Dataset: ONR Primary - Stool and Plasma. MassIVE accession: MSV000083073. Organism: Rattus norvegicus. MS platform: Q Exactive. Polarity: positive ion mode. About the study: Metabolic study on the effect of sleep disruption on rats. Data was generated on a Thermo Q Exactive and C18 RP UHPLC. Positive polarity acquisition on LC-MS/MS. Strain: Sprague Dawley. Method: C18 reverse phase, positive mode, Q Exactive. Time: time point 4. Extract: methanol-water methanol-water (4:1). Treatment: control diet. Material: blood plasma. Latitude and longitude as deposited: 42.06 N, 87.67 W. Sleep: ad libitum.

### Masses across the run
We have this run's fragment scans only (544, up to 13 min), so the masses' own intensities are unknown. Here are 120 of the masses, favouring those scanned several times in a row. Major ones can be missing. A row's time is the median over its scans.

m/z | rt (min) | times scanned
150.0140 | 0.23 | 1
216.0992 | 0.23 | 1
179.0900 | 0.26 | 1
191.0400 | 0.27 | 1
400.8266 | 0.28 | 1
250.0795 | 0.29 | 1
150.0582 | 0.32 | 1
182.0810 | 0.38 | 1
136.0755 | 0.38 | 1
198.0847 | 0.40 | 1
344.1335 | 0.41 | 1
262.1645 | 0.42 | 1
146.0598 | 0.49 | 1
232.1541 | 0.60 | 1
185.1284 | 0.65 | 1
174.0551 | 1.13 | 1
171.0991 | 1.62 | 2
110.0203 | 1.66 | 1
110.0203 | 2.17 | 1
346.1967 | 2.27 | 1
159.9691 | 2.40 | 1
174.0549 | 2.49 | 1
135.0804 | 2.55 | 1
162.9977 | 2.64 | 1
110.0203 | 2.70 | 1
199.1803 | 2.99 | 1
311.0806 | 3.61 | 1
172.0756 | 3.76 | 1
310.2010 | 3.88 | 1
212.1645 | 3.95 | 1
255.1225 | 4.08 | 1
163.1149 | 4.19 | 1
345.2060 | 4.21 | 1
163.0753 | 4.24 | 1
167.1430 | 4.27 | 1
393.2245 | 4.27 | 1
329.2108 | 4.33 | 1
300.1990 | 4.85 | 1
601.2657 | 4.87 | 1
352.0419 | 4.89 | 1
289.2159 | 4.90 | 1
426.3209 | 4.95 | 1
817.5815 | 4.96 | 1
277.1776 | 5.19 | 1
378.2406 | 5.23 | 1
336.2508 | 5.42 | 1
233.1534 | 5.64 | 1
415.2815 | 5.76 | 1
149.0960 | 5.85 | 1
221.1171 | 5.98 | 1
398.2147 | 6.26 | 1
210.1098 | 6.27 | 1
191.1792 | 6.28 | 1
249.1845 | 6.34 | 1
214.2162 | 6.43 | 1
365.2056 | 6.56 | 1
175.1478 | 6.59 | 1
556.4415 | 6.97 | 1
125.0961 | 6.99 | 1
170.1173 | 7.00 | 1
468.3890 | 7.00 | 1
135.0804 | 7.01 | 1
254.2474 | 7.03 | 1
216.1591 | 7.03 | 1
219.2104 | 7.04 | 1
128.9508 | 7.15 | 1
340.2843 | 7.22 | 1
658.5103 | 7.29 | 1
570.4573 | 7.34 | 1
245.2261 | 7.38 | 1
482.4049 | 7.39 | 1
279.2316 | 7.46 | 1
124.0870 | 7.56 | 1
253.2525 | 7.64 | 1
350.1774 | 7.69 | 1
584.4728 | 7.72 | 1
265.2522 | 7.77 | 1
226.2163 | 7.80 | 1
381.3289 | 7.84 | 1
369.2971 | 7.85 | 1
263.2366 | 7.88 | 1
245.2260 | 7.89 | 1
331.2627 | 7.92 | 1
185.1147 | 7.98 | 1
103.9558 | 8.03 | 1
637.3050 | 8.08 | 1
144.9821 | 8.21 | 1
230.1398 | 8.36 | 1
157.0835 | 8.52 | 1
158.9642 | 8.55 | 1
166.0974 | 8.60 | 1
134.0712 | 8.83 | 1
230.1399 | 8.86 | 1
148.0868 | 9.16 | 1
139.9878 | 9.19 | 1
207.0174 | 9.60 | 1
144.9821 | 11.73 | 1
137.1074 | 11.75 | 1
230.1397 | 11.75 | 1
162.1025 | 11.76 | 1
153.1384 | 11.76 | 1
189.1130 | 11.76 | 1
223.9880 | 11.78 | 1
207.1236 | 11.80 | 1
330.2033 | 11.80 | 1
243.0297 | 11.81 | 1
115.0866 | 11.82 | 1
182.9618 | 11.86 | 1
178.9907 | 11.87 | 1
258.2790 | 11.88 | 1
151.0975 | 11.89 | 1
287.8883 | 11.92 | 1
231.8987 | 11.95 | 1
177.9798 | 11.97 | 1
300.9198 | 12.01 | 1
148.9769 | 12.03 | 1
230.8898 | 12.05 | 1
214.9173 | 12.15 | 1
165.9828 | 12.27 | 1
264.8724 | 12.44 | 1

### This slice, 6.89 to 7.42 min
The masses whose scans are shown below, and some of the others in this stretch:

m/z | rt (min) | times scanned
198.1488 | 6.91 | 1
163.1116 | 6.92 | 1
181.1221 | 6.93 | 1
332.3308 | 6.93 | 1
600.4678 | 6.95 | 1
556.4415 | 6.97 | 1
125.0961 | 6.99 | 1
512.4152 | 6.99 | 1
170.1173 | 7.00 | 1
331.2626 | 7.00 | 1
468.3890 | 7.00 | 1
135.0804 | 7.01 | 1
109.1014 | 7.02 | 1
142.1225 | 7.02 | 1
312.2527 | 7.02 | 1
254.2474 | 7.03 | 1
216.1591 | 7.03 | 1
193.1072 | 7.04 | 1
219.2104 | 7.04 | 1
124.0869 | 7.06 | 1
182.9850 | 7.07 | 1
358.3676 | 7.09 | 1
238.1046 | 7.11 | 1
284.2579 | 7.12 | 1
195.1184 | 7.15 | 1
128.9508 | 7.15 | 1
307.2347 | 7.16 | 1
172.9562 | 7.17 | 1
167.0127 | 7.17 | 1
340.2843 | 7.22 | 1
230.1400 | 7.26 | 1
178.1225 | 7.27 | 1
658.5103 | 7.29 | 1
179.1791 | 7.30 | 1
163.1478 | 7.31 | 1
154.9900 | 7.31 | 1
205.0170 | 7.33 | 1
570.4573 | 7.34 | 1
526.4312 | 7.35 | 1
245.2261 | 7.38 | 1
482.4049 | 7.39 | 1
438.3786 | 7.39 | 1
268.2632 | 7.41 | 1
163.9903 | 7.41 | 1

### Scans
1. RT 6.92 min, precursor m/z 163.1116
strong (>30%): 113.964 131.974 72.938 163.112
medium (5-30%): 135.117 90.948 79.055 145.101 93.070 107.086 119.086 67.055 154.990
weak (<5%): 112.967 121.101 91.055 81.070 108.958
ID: Best ion formula, uncertain: C11H15O+. Some main peaks are unassigned, so the spectrum may be mixed.

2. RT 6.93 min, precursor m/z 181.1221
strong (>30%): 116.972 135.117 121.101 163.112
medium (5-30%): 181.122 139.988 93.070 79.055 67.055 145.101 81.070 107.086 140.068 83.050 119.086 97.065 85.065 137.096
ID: The ion is C11H17O2+. Estimated probability 1.00.
Assigned peaks: 67.055 C5H7+; 79.055 C6H7+; 81.070 C6H9+; 83.050 C5H7O+; 85.065 C5H9O+; 93.070 C7H9+; 97.065 C6H9O+; 107.086 C8H11+; 119.086 C9H11+; 121.101 C9H13+; 135.117 C10H15+; 137.096 C9H13O+; 145.101 C11H13+; 163.112 C11H15O+; 181.122 C11H17O2+ (precursor)

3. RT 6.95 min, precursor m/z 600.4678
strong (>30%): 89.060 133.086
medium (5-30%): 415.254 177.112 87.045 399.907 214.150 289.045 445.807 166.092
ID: [M+NH4]+ of C30H62O10; probably Polidocanol, CCCCCCCCCCCCOCCOCCOCCOCCOCCOCCOCCOCCOCCO or a near isomer. Estimated probability 0.86. Class: Organooxygen compounds.
Assigned peaks: 87.045 C4H7O2+; 89.060 C4H9O2+; 133.086 C6H13O3+; 177.112 C8H17O4+; 415.254 C18H39O10+

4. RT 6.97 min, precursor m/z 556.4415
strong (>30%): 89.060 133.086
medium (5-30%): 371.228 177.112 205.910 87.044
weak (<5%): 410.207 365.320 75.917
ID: [M+NH4]+ of C28H58O9; probably Octaethylene glycol monododecyl ether, CCCCCCCCCCCCOCCOCCOCCOCCOCCOCCOCCOCCO or a near isomer. Estimated probability 0.74. Class: Organooxygen compounds.
Assigned peaks: 87.044 C4H7O2+; 89.060 C4H9O2+; 133.086 C6H13O3+; 177.112 C8H17O4+; 371.228 C16H35O9+

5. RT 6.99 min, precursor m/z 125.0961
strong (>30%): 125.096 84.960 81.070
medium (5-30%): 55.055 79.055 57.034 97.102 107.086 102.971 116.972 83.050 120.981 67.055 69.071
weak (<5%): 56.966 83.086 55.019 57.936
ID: Ion C8H13O+, likely [M+H]+ of C8H12O; structure open. Estimated probability 0.76.
Assigned peaks: 55.019 C3H3O+; 55.055 C4H7+; 57.034 C3H5O+; 67.055 C5H7+; 69.071 C5H9+; 79.055 C6H7+; 81.070 C6H9+; 83.050 C5H7O+; 83.086 C6H11+; 97.102 C7H13+; 107.086 C8H11+; 125.096 C8H13O+ (precursor)

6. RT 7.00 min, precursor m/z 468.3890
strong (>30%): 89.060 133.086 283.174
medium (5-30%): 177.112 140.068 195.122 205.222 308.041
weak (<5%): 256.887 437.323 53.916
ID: Ion C24H54NO7+, likely [M+NH4]+ of C24H50O7; structure open. Estimated probability 0.83. Class: Organooxygen compounds.
Assigned peaks: 195.122 C8H19O5+
Chance of each structure for C24H50O7 [M+NH4]+: Hexaethylene glycol monododecyl ether, CCCCCCCCCCCCOCCOCCOCCOCCOCCOCCO 0.38; CCCCCCCCCCC(C)OCCOCCOCCOCCOCCOCCO (in silico) 0.05; other 0.57

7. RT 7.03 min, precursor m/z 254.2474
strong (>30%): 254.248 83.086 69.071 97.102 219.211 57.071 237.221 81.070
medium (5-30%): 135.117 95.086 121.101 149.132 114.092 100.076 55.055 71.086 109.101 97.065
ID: Ion C16H32NO+, likely [M+H]+ of C16H31NO; structure open. Estimated probability 0.75. Class: Fatty Acyls.
Assigned peaks: 55.055 C4H7+; 57.071 C4H9+; 69.071 C5H9+; 71.086 C5H11+; 81.070 C6H9+; 83.086 C6H11+; 95.086 C7H11+; 97.065 C6H9O+; 97.102 C7H13+; 100.076 C5H10NO+; 109.101 C8H13+; 114.092 C6H12NO+; 121.101 C9H13+; 135.117 C10H15+; 219.211 C16H27+; 237.221 C16H29O+; 254.248 C16H32NO+ (precursor)

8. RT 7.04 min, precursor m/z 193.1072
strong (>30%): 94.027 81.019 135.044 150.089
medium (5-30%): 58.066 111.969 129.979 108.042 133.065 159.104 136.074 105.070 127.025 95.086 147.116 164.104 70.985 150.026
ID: No confident match or formula.

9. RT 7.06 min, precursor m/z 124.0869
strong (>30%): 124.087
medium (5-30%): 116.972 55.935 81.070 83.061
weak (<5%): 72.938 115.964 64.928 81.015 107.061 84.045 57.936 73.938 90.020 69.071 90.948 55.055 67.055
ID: The ion is C6H10N3+.

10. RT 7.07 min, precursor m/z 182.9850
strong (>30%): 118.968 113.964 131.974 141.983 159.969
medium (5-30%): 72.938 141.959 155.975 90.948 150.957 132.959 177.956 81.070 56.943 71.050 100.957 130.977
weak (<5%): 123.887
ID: Likely inorganic or metal-containing ion. Estimated probability 0.80.

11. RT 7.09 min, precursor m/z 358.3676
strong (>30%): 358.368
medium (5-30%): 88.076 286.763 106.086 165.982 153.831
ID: The ion is C22H48NO2+.

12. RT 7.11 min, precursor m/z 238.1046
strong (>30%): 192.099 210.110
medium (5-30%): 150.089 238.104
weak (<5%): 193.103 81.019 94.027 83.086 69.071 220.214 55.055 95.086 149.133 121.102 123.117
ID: Best ion formula, uncertain: C10H17NNaO4+. Estimated probability 0.53.
Assigned peaks: 150.089 C7H13NNaO+; 192.099 C9H15NNaO2+; 210.110 C9H17NNaO3+; 238.104 C10H17NNaO4+ (precursor)

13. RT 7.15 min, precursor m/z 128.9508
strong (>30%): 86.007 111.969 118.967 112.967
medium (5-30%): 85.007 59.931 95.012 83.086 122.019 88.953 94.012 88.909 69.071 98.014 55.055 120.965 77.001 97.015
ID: Likely inorganic or metal-containing ion. This scan alone may not settle the call. Estimated probability 0.78.

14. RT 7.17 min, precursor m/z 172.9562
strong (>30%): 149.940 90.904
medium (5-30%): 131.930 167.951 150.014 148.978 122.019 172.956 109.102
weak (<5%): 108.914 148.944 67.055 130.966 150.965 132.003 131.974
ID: Likely inorganic or metal-containing ion. Estimated probability 0.80.

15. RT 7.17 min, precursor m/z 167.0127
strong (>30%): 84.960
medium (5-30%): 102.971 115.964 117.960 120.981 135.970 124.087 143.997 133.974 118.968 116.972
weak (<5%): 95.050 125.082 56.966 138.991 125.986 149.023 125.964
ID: Likely inorganic or metal-containing ion. Estimated probability 0.80.

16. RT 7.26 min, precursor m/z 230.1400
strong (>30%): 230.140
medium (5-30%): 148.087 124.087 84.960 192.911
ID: The ion is C12H16N5+. This scan alone may not settle the call. Estimated probability 0.98.
Assigned peaks: 124.087 C6H10N3+; 148.087 C8H10N3+; 230.140 C12H16N5+ (precursor)

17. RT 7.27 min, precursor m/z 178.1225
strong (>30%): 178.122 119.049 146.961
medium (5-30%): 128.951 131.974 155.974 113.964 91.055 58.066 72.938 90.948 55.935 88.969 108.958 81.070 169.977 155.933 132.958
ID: The ion is C11H16NO+.

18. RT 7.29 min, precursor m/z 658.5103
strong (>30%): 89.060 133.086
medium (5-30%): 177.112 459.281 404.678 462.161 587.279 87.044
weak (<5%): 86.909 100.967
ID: Ion C33H72NO11+, likely [M+NH4]+ of C33H68O11; structure open. Estimated probability 0.78. Class: Organooxygen compounds.
Assigned peaks: 87.044 C4H7O2+; 89.060 C4H9O2+; 133.086 C6H13O3+; 177.112 C8H17O4+; 459.281 C20H43O11+
Chance of each structure for C33H68O11 [M+NH4]+: C13-Alcohol-10-ethoxylate, CCCCCCCCCCCCCOCCOCCOCCOCCOCCOCCOCCOCCOCCOCCO 0.23; CCCCCCCCCCCC(C)OCCOCCOCCOCCOCCOCCOCCOCCOCCOCCO 0.20; CC(C)CCCCCCCCCCOCCOCCOCCOCCOCCOCCOCCOCCOCCOCCO 0.05; other 0.52

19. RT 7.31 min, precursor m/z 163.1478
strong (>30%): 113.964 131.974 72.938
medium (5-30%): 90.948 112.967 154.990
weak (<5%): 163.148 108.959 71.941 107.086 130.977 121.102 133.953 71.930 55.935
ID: The ion is C12H19+. This scan alone may not settle the call. Some main peaks are unassigned, so the spectrum may be mixed.

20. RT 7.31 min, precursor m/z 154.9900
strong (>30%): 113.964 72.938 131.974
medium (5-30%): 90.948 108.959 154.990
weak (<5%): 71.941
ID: Likely inorganic or metal-containing ion. Estimated probability 0.80.

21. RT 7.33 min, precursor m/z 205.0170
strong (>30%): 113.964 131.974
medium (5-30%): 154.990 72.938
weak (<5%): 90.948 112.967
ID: Likely inorganic or metal-containing ion. Estimated probability 0.80.

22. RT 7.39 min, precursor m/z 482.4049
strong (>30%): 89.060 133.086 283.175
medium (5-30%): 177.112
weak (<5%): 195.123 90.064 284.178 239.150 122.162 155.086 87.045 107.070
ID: Ion C25H56NO7+, likely [M+NH4]+ of C25H52O7; structure open. Estimated probability 0.89. Class: Organooxygen compounds.
Assigned peaks: 195.123 C8H19O5+; 283.175 C12H27O7+
Chance of each structure for C25H52O7 [M+NH4]+: CCCCCCCCCCCCCOCCOCCOCCOCCOCCOCCO 0.27; CCCCCCCCCCCC(C)OCCOCCOCCOCCOCCOCCO (in silico) 0.08; other 0.65

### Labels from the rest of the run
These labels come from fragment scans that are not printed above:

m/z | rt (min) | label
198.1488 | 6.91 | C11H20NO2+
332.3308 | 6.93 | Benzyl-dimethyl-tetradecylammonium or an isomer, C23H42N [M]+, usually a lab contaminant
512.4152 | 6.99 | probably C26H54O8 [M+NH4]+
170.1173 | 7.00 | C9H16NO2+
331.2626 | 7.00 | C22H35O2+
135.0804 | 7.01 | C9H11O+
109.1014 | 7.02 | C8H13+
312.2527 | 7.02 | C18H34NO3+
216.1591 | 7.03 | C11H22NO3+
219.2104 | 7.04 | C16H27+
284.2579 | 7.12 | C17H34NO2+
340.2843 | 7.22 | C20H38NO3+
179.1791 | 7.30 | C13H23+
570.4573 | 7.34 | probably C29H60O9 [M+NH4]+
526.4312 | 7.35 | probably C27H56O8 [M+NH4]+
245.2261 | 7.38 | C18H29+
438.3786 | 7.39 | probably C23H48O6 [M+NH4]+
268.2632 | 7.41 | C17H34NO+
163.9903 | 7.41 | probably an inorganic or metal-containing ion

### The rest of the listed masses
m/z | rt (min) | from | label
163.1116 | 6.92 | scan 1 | tentatively C11H15O+ (the spectrum may be mixed)
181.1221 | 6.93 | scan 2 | C11H17O2+
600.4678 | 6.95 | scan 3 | likely Polidocanol or an isomer, C30H62O10 [M+NH4]+, usually a lab contaminant
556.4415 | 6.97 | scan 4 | likely Octaethylene glycol monododecyl ether or an isomer, C28H58O9 [M+NH4]+, usually a lab contaminant
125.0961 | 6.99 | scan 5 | probably C8H12O [M+H]+
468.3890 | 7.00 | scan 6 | probably C24H50O7 [M+NH4]+
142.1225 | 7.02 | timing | probably [M+NH4]+ of the molecule that gives 125.0961 (C8H12O)
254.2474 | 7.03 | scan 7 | probably C16H31NO [M+H]+
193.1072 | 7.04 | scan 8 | not assigned
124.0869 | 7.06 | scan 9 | probably C6H10N3+
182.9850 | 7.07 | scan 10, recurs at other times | probably an inorganic or metal-containing ion (perhaps background, or a peak's tail)
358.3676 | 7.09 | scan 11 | probably C22H48NO2+
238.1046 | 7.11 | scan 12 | tentatively C10H17NNaO4+
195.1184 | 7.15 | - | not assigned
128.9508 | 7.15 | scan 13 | probably an inorganic or metal-containing ion
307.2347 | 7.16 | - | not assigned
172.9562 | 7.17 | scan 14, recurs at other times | probably an inorganic or metal-containing ion (perhaps background, or a peak's tail)
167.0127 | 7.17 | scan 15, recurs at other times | probably an inorganic or metal-containing ion (perhaps background, or a peak's tail)
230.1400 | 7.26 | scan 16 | probably C12H16N5+
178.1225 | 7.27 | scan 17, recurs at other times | probably C11H16NO+ (perhaps background, or a peak's tail)
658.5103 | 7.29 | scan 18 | probably C33H68O11 [M+NH4]+
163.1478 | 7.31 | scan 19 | probably C12H19+ (the spectrum may be mixed)
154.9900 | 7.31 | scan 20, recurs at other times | probably an inorganic or metal-containing ion (perhaps background, or a peak's tail)
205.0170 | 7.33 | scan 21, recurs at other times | probably an inorganic or metal-containing ion (perhaps background, or a peak's tail)
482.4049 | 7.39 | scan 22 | probably C25H52O7 [M+NH4]+

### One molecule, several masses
- At 6.99 min, 2 masses probably come from one molecule, C8H12O: 125.0961 [M+H]+ and 142.1225 [M+NH4]+.